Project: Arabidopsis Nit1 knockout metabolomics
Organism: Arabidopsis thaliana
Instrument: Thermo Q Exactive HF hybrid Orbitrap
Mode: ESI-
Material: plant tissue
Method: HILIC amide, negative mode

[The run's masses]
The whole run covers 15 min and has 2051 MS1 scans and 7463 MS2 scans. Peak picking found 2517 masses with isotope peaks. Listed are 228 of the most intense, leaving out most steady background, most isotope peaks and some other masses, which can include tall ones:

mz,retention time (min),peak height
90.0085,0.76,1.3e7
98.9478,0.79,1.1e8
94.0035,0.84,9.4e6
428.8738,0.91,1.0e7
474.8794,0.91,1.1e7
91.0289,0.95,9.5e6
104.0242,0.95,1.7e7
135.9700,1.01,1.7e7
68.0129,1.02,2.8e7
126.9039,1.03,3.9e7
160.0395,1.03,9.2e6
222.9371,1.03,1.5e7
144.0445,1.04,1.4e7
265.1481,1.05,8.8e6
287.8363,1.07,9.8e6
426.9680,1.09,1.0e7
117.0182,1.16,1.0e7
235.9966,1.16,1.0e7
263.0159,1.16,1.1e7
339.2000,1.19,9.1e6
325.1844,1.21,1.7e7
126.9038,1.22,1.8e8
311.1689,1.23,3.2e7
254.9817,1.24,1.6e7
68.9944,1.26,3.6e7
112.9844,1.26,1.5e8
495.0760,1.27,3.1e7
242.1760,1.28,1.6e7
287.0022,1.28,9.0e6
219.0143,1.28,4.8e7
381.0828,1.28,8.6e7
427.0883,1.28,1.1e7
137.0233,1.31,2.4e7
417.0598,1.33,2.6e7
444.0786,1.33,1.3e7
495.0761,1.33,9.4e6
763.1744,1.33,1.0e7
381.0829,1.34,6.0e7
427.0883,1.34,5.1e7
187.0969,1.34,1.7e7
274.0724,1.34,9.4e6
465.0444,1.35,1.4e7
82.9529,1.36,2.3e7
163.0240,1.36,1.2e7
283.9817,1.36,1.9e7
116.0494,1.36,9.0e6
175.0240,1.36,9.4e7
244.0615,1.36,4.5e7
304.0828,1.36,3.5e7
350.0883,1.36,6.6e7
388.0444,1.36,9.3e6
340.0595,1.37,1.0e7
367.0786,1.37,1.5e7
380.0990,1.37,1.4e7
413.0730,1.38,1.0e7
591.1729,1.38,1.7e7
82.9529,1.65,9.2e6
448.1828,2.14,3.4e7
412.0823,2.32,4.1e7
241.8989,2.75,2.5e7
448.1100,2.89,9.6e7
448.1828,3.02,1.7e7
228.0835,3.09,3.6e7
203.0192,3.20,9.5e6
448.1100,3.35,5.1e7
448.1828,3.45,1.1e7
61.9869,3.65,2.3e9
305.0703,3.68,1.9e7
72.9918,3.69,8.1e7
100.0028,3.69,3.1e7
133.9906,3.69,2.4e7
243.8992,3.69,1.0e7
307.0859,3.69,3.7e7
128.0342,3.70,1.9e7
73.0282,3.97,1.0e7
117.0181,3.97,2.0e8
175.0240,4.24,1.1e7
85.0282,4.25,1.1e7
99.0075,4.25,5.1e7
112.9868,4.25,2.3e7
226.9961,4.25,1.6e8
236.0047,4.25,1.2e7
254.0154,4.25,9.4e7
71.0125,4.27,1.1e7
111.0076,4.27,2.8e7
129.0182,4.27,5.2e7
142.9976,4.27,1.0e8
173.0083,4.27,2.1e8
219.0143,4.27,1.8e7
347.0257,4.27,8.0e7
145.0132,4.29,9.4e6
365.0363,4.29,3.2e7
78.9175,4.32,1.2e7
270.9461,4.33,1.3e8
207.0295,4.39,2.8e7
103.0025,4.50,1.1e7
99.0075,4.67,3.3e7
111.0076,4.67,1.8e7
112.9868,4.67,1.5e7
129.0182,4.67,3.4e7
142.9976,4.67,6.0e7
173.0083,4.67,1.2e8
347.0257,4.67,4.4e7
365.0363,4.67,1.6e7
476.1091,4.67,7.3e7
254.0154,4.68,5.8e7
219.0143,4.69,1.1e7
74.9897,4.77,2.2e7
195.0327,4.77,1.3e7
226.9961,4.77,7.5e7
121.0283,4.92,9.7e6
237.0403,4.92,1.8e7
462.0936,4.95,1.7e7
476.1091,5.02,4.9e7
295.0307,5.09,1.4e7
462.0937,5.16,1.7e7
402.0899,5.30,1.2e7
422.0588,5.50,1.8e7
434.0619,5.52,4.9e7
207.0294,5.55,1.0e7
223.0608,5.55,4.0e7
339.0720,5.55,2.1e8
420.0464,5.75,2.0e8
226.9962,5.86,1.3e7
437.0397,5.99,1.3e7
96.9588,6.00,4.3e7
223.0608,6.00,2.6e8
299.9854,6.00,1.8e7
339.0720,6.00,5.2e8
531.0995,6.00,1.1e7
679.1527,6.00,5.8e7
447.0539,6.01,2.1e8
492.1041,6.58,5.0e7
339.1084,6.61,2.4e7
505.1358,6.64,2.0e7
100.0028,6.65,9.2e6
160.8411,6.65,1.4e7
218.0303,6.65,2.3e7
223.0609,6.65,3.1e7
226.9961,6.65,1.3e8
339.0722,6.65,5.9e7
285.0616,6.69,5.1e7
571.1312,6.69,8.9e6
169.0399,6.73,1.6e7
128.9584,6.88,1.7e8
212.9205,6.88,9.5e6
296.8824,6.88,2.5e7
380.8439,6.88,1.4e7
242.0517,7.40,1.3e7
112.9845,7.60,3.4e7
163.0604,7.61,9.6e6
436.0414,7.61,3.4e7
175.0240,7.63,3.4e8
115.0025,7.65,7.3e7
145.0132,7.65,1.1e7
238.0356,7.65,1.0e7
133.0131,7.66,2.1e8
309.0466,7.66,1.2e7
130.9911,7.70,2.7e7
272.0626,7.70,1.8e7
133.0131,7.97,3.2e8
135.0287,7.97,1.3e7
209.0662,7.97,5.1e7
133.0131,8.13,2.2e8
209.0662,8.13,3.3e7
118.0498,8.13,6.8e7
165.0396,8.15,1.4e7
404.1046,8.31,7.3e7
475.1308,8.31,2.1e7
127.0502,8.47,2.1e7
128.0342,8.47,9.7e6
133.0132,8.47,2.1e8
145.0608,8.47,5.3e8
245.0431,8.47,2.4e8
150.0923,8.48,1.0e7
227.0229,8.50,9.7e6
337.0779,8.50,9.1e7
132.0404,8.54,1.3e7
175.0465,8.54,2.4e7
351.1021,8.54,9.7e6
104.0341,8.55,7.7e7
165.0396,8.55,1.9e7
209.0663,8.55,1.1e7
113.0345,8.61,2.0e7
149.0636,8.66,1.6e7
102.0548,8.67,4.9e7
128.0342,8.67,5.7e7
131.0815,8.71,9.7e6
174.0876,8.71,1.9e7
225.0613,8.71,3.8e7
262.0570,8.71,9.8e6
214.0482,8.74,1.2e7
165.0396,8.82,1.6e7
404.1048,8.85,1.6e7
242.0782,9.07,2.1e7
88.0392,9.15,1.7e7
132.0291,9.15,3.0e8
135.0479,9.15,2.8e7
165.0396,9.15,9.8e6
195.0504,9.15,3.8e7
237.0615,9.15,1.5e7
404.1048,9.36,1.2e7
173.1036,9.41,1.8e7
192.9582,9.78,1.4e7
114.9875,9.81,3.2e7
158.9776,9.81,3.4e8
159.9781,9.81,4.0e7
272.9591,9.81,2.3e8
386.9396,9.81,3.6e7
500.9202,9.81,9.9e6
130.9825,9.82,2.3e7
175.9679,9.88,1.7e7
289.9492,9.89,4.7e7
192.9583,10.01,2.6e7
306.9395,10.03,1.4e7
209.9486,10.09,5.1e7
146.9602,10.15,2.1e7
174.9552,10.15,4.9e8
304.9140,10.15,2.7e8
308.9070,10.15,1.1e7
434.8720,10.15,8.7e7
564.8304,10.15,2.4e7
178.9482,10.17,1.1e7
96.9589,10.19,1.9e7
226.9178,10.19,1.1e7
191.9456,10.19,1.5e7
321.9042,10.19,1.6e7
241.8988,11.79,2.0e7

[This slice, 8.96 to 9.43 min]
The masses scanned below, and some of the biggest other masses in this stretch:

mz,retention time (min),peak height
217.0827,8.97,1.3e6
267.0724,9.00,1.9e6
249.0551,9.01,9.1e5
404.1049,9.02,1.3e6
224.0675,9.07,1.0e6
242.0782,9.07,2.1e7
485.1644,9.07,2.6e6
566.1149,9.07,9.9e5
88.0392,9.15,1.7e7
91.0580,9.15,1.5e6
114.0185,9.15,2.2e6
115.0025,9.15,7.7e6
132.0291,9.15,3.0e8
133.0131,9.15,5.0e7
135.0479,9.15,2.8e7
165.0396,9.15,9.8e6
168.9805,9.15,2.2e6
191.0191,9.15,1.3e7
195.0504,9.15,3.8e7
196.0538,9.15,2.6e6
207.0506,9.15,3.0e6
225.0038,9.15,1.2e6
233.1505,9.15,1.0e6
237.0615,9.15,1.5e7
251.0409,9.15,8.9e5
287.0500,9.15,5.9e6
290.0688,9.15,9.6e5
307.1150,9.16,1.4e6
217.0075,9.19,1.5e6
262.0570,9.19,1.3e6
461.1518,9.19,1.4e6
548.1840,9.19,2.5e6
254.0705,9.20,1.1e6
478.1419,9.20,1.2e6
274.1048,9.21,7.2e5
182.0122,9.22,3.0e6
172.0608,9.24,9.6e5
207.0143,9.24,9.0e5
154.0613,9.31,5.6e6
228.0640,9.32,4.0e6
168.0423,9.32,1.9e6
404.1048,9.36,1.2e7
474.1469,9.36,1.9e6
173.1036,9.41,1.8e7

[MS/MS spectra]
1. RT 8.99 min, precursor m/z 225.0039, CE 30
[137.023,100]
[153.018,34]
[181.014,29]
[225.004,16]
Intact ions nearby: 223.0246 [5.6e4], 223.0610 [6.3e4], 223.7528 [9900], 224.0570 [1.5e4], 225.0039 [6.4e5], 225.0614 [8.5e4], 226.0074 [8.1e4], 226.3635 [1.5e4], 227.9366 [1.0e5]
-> Likely formula C9H6O7 ([M-H]-, ion C9H5O7-). Confidence 0.99.
Peak formulas, by exact mass:
  137.023 C7H5O3-
  153.018 C7H5O4-
  181.014 C8H5O5-
  225.004 C9H5O7- precursor
Structure candidates for C9H6O7 [M-H]-, most likely first:
  O=C(O)c1cc(O)c(O)c(=O)cc1C(=O)O (in silico) (0.09)
  2,4-dihydroxy-5-oxalobenzoic acid, O=C(O)C(=O)c1cc(C(=O)O)c(O)cc1O (0.05)
  5-hydroxybenzene-1,2,3-tricarboxylic acid, O=C(O)c1cc(O)cc(C(=O)O)c1C(=O)O (0.03)
  something else (0.83)

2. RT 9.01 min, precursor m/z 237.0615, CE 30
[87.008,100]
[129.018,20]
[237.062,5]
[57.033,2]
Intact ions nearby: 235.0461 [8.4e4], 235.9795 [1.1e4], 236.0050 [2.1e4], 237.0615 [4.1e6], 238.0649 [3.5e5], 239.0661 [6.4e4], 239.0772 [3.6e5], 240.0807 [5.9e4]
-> The ion is C8H13O8-. Possibly formed in the source. Confidence 1.00.
Peak formulas, by exact mass:
  87.008 C3H3O3-
  129.018 C5H5O4-
  237.062 C8H13O8- precursor

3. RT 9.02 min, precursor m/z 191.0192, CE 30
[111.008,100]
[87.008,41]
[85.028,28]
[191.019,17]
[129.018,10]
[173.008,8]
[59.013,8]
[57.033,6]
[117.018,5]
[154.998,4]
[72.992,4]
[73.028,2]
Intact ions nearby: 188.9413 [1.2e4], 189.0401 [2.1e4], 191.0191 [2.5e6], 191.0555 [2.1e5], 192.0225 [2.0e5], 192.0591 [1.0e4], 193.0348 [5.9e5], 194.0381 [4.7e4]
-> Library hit: Citric acid; C6H8O7; [M-H]-; OC(CC(=O)O)(CC(=O)O)C(=O)O. Compound class: Organic acids and derivatives / Carboxylic acids and derivatives.
Peak formulas, by exact mass:
  57.033 C3H5O-
  85.028 C4H5O2-
  87.008 C3H3O3-
  111.008 C5H3O3-
  129.018 C5H5O4-
  173.008 C6H5O6-
  191.019 C6H7O7- precursor

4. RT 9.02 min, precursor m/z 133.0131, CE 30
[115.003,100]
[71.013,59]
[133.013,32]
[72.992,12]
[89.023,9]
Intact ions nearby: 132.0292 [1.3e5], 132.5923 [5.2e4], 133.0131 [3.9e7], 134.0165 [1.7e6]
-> The ion is C4H5O5-. Confidence 0.92.
Peak formulas, by exact mass:
  71.013 C3H3O2-
  72.992 C2HO3-
  89.023 C3H5O3-
  115.003 C4H3O4-
  133.013 C4H5O5- precursor

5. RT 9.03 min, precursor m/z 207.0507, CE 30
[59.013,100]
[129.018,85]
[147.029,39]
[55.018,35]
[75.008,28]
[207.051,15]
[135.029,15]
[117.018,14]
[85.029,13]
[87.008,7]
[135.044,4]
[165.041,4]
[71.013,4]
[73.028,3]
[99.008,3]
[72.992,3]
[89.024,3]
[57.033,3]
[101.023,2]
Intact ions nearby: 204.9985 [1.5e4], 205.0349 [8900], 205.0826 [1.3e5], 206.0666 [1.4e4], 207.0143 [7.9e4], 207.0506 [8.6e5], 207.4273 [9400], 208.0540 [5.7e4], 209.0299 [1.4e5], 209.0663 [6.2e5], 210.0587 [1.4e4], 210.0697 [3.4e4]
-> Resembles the [M+HCOO]- spectrum of Ribono-1,4-lactone (O=C1OC(CO)C(O)C1O, m/z 193.0354); the precursor differs by +CH2. 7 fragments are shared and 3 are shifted. Likely C6H10O5, observed as [M+HCOO]-. Treat the relationship as a lead only.
Peak formulas, by exact mass:
  57.033 C3H5O-
  59.013 C2H3O2-
  71.013 C3H3O2-
  73.028 C3H5O2-
  75.008 C2H3O3-
  85.029 C4H5O2-
  89.024 C3H5O3-
  99.008 C4H3O3-
  101.023 C4H5O3-
  129.018 C5H5O4-
  147.029 C5H7O5-
  207.051 C7H11O7- precursor

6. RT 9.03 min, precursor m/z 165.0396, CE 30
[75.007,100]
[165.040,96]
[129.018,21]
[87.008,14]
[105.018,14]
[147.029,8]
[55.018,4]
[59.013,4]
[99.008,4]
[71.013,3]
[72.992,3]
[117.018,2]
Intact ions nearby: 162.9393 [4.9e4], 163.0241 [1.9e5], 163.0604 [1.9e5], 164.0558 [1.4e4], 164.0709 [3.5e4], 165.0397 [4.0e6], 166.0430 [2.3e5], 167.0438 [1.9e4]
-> The ion is C5H9O6-. Confidence 1.00. Class: Organooxygen compounds.
Peak formulas, by exact mass:
  55.018 C3H3O-
  59.013 C2H3O2-
  75.007 C2H3O3-
  87.008 C3H3O3-
  105.018 C3H5O4-
  129.018 C5H5O4-
  147.029 C5H7O5-
  165.040 C5H9O6- precursor

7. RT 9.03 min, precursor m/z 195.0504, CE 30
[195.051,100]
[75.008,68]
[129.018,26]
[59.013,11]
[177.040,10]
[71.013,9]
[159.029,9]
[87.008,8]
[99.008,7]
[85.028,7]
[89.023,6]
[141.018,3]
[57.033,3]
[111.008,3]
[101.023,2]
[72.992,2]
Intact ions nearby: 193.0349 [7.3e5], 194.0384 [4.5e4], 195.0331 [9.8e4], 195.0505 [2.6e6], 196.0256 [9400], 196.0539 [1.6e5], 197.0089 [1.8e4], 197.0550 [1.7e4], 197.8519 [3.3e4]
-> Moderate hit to Gluconic acid, O=C(O)C(O)C(O)C(O)C(O)CO; C6H12O7 as [M-H]-. The formula is firmer than the structure. No standard was run, so an isomer is possible. Compound class: Organooxygen compounds.
Peak formulas, by exact mass:
  57.033 C3H5O-
  59.013 C2H3O2-
  71.013 C3H3O2-
  72.992 C2HO3-
  75.008 C2H3O3-
  85.028 C4H5O2-
  87.008 C3H3O3-
  89.023 C3H5O3-
  99.008 C4H3O3-
  129.018 C5H5O4-
  159.029 C6H7O5-
  177.040 C6H9O6-
  195.051 C6H11O7- precursor

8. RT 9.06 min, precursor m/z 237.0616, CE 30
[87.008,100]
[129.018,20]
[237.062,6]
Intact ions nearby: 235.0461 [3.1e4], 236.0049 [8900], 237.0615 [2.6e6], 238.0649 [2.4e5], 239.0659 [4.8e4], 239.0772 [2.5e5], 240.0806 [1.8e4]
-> The ion is C8H13O8-. Possibly formed in the source. Confidence 1.00.
Peak formulas, by exact mass:
  87.008 C3H3O3-
  129.018 C5H5O4-
  237.062 C8H13O8- precursor

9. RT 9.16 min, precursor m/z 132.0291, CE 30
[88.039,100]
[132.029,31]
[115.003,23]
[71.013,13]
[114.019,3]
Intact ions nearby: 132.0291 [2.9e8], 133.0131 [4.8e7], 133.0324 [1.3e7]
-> The ion is C4H6NO4-. Confidence 0.92. Class: Carboxylic acids and derivatives.
Peak formulas, by exact mass:
  71.013 C3H3O2-
  88.039 C3H6NO2-
  115.003 C4H3O4-
  132.029 C4H6NO4- precursor

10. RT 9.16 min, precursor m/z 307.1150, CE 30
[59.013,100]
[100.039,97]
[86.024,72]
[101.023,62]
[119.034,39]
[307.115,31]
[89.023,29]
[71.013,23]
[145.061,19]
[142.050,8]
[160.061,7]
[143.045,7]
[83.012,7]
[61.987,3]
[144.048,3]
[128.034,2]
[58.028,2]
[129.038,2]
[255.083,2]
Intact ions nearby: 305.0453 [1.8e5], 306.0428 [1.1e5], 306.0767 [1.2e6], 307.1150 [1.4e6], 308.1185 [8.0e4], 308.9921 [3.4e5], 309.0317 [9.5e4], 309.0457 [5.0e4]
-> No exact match. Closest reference: N-acetylglucosamine, CC(O)=NC1C(O)OC(CO)C(O)C1O ([M-H]- 220.0827), shifted by +87.0320 (+C3H5NO2). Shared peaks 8, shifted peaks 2. Formula C11H20N2O8, [M-H]-. The formula is firmer than the structure.
Peak formulas, by exact mass:
  58.028 C2H4NO-
  59.013 C2H3O2-
  71.013 C3H3O2-
  83.012 C4H3O2-
  89.023 C3H5O3-
  100.039 C4H6NO2-
  101.023 C4H5O3-
  119.034 C4H7O4-
  142.050 C6H8NO3-
  145.061 C5H9N2O3-
  307.115 C11H19N2O8- precursor

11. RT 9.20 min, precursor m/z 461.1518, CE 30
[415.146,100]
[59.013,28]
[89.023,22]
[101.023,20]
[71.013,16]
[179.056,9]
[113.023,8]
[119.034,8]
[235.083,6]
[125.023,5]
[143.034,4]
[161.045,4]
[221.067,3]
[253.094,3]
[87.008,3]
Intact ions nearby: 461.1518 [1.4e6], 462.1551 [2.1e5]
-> The ion is C16H29O15-.

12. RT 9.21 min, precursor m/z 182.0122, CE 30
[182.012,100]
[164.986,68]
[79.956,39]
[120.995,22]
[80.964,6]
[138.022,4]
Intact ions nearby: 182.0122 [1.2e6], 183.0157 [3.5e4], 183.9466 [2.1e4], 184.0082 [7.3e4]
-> Reads as inorganic or metal-containing ion. Confidence 0.80.

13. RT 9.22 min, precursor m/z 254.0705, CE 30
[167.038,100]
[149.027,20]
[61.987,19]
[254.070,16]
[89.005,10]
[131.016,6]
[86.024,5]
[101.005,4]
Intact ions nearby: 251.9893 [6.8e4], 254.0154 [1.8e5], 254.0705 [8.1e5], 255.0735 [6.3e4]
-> The ion is C8H16NO6S-. Confidence 0.95. Class: Carboxylic acids and derivatives.
Peak formulas, by exact mass:
  86.024 C3H4NO2-
  89.005 C3H5OS-
  131.016 C5H7O2S-
  149.027 C5H9O3S-
  167.038 C5H11O4S-
  254.070 C8H16NO6S- precursor

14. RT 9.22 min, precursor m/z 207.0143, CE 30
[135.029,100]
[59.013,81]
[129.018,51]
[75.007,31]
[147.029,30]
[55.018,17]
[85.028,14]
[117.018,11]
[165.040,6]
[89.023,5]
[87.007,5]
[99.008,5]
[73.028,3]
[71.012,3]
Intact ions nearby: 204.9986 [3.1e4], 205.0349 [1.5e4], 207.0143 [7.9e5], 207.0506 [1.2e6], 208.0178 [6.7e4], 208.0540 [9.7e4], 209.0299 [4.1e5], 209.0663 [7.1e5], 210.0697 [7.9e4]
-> Likely formula C6H8O8 ([M-H]-, ion C6H7O8-). Confidence 0.84. The spectrum may be mixed.
Peak formulas, by exact mass:
  55.018 C3H3O-
  59.013 C2H3O2-
  75.007 C2H3O3-
  85.028 C4H5O2-
  87.007 C3H3O3-
  89.023 C3H5O3-
  99.008 C4H3O3-
  117.018 C4H5O4-
  129.018 C5H5O4-
  135.029 C4H7O5-
Structure candidates for C6H8O8 [M-H]-, most likely first:
  3,4-dihydroxy-2-oxalooxybutanoic acid, O=C(O)C(=O)OC(C(=O)O)C(O)CO (0.29)
  something else (0.71)

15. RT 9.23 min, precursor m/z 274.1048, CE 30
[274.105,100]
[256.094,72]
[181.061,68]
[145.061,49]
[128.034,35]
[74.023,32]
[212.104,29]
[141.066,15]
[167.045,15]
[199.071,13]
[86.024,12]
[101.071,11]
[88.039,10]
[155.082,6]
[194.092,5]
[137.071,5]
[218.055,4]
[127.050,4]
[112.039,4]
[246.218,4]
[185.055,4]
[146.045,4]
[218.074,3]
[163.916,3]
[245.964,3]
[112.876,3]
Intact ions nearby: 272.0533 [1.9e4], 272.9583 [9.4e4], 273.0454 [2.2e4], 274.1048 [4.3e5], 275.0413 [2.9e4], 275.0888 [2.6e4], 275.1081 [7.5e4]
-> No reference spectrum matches. No confident formula. Mass differences fit C2H5NO2 to 199.071, C5H7NO3 to 145.061. Low-mass fragments fit 128.034 C5H6NO3-, 101.071 C4H9N2O-, 88.039 C3H6NO2-, 86.024 C3H4NO2-, 74.023 C2H4NO2-. Often a marker: 74.023 (glycinate); isomers are possible.

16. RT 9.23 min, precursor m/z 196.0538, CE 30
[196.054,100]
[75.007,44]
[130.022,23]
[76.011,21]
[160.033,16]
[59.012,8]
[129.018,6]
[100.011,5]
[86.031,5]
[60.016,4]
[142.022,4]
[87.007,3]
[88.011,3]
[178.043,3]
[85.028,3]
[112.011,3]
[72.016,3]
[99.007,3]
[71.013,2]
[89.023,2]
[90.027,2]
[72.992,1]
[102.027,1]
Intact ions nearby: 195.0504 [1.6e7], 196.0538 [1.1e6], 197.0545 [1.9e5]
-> The ion is C6H11O7-. What was isolated is the M+1 isotope of that ion.

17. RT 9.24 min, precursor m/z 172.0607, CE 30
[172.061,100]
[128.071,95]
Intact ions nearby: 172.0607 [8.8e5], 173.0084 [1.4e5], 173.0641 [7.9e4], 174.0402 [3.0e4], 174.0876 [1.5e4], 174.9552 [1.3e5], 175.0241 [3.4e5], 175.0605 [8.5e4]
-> Likely formula C7H11NO4 ([M-H]-, ion C7H10NO4-). This scan alone may not settle the call. Confidence 0.71.
Peak formulas, by exact mass:
  128.071 C6H10NO2-
  172.061 C7H10NO4- precursor

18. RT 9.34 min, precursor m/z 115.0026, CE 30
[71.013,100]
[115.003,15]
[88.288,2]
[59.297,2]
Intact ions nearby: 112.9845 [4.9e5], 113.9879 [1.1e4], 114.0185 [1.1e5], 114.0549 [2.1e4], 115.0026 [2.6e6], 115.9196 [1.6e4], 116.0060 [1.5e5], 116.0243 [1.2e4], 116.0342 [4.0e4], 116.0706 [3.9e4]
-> Likely formula C4H4O4 ([M-H]-, ion C4H3O4-). This scan alone may not settle the call. Confidence 0.79.
Peak formulas, by exact mass:
  71.013 C3H3O2-
  115.003 C4H3O4- precursor
Structure candidates for C4H4O4 [M-H]-, most likely first:
  Fumaric acid, O=C(O)C=CC(=O)O (0.31)
  2-oxooxetane-3-carboxylic acid, O=C(O)C1COC1=O (0.05)
  3-hydroxy-4-oxobut-2-enoic acid, O=CC(O)=CC(=O)O (0.03)
  something else (0.61)

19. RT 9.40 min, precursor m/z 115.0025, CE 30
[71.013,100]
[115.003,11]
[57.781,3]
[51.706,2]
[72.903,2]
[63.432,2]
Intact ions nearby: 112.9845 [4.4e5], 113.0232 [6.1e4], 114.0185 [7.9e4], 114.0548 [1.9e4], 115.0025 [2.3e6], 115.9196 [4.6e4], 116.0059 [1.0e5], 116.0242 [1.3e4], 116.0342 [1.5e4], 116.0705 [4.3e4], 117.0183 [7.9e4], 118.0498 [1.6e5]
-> Likely formula C4H4O4 ([M-H]-, ion C4H3O4-). This scan alone may not settle the call. Confidence 0.79.
Peak formulas, by exact mass:
  71.013 C3H3O2-
  115.003 C4H3O4- precursor
Structure candidates for C4H4O4 [M-H]-, most likely first:
  Fumaric acid, O=C(O)C=CC(=O)O (0.31)
  2-oxooxetane-3-carboxylic acid, O=C(O)C1COC1=O (0.05)
  3-hydroxy-4-oxobut-2-enoic acid, O=CC(O)=CC(=O)O (0.03)
  something else (0.61)

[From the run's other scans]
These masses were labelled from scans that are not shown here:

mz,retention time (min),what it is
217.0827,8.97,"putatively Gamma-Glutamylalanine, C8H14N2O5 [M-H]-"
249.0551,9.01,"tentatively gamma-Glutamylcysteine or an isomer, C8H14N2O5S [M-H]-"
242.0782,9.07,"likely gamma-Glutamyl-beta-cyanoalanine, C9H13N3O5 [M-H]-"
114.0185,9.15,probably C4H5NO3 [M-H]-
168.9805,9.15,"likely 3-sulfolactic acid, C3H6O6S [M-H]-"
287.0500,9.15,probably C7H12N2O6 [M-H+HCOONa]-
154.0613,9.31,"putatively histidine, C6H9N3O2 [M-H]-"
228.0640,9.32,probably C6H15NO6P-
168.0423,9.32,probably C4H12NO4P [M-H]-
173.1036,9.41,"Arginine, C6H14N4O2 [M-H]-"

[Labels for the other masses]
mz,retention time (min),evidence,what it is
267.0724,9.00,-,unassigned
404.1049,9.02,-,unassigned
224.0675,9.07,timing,probably [M-H-H2O]- of the molecule that gives 242.0782 (likely gamma-Glutamyl-beta-cyanoalanine)
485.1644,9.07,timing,probably [2M-H]- of the molecule that gives 242.0782 (likely gamma-Glutamyl-beta-cyanoalanine)
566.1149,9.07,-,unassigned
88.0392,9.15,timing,probably an in-source fragment of the molecule that gives 132.0291 (C4H6NO4-)
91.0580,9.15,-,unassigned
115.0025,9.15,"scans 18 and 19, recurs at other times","probably C4H4O4 [M-H]- (perhaps background, or a peak's tail)"
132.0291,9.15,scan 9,C4H6NO4-
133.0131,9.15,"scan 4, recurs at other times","C4H5O5- (perhaps background, or a peak's tail)"
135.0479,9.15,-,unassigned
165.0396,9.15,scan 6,C5H9O6-
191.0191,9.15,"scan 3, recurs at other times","putatively Citric acid, C6H8O7 [M-H]- (perhaps background, or a peak's tail)"
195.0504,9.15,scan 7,"tentatively Gluconic acid or an isomer, C6H12O7 [M-H]-"
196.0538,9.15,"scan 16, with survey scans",probably an isotope peak of 195.0504
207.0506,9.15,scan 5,probably C6H10O5 [M+HCOO]-
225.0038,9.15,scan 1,probably C9H6O7 [M-H]-
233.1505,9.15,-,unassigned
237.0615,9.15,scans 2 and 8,C8H13O8-
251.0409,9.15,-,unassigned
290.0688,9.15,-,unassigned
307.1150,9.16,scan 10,probably C11H20N2O8 [M-H]-
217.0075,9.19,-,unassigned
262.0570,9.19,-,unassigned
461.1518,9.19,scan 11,probably C16H29O15-
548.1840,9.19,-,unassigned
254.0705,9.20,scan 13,C8H16NO6S-
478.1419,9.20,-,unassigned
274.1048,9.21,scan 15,unassigned
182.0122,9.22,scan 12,probably an inorganic or metal-containing ion
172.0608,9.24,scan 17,probably C7H11NO4 [M-H]-
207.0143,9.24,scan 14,probably C6H8O8 [M-H]- (the spectrum may be mixed)
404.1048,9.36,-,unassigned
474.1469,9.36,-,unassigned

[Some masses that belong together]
- At 9.07 min, 3 masses probably come from one molecule, likely gamma-Glutamyl-beta-cyanoalanine (C9H13N3O5): 242.0782 [M-H]-, 224.0675 [M-H-H2O]- and 485.1644 [2M-H]-.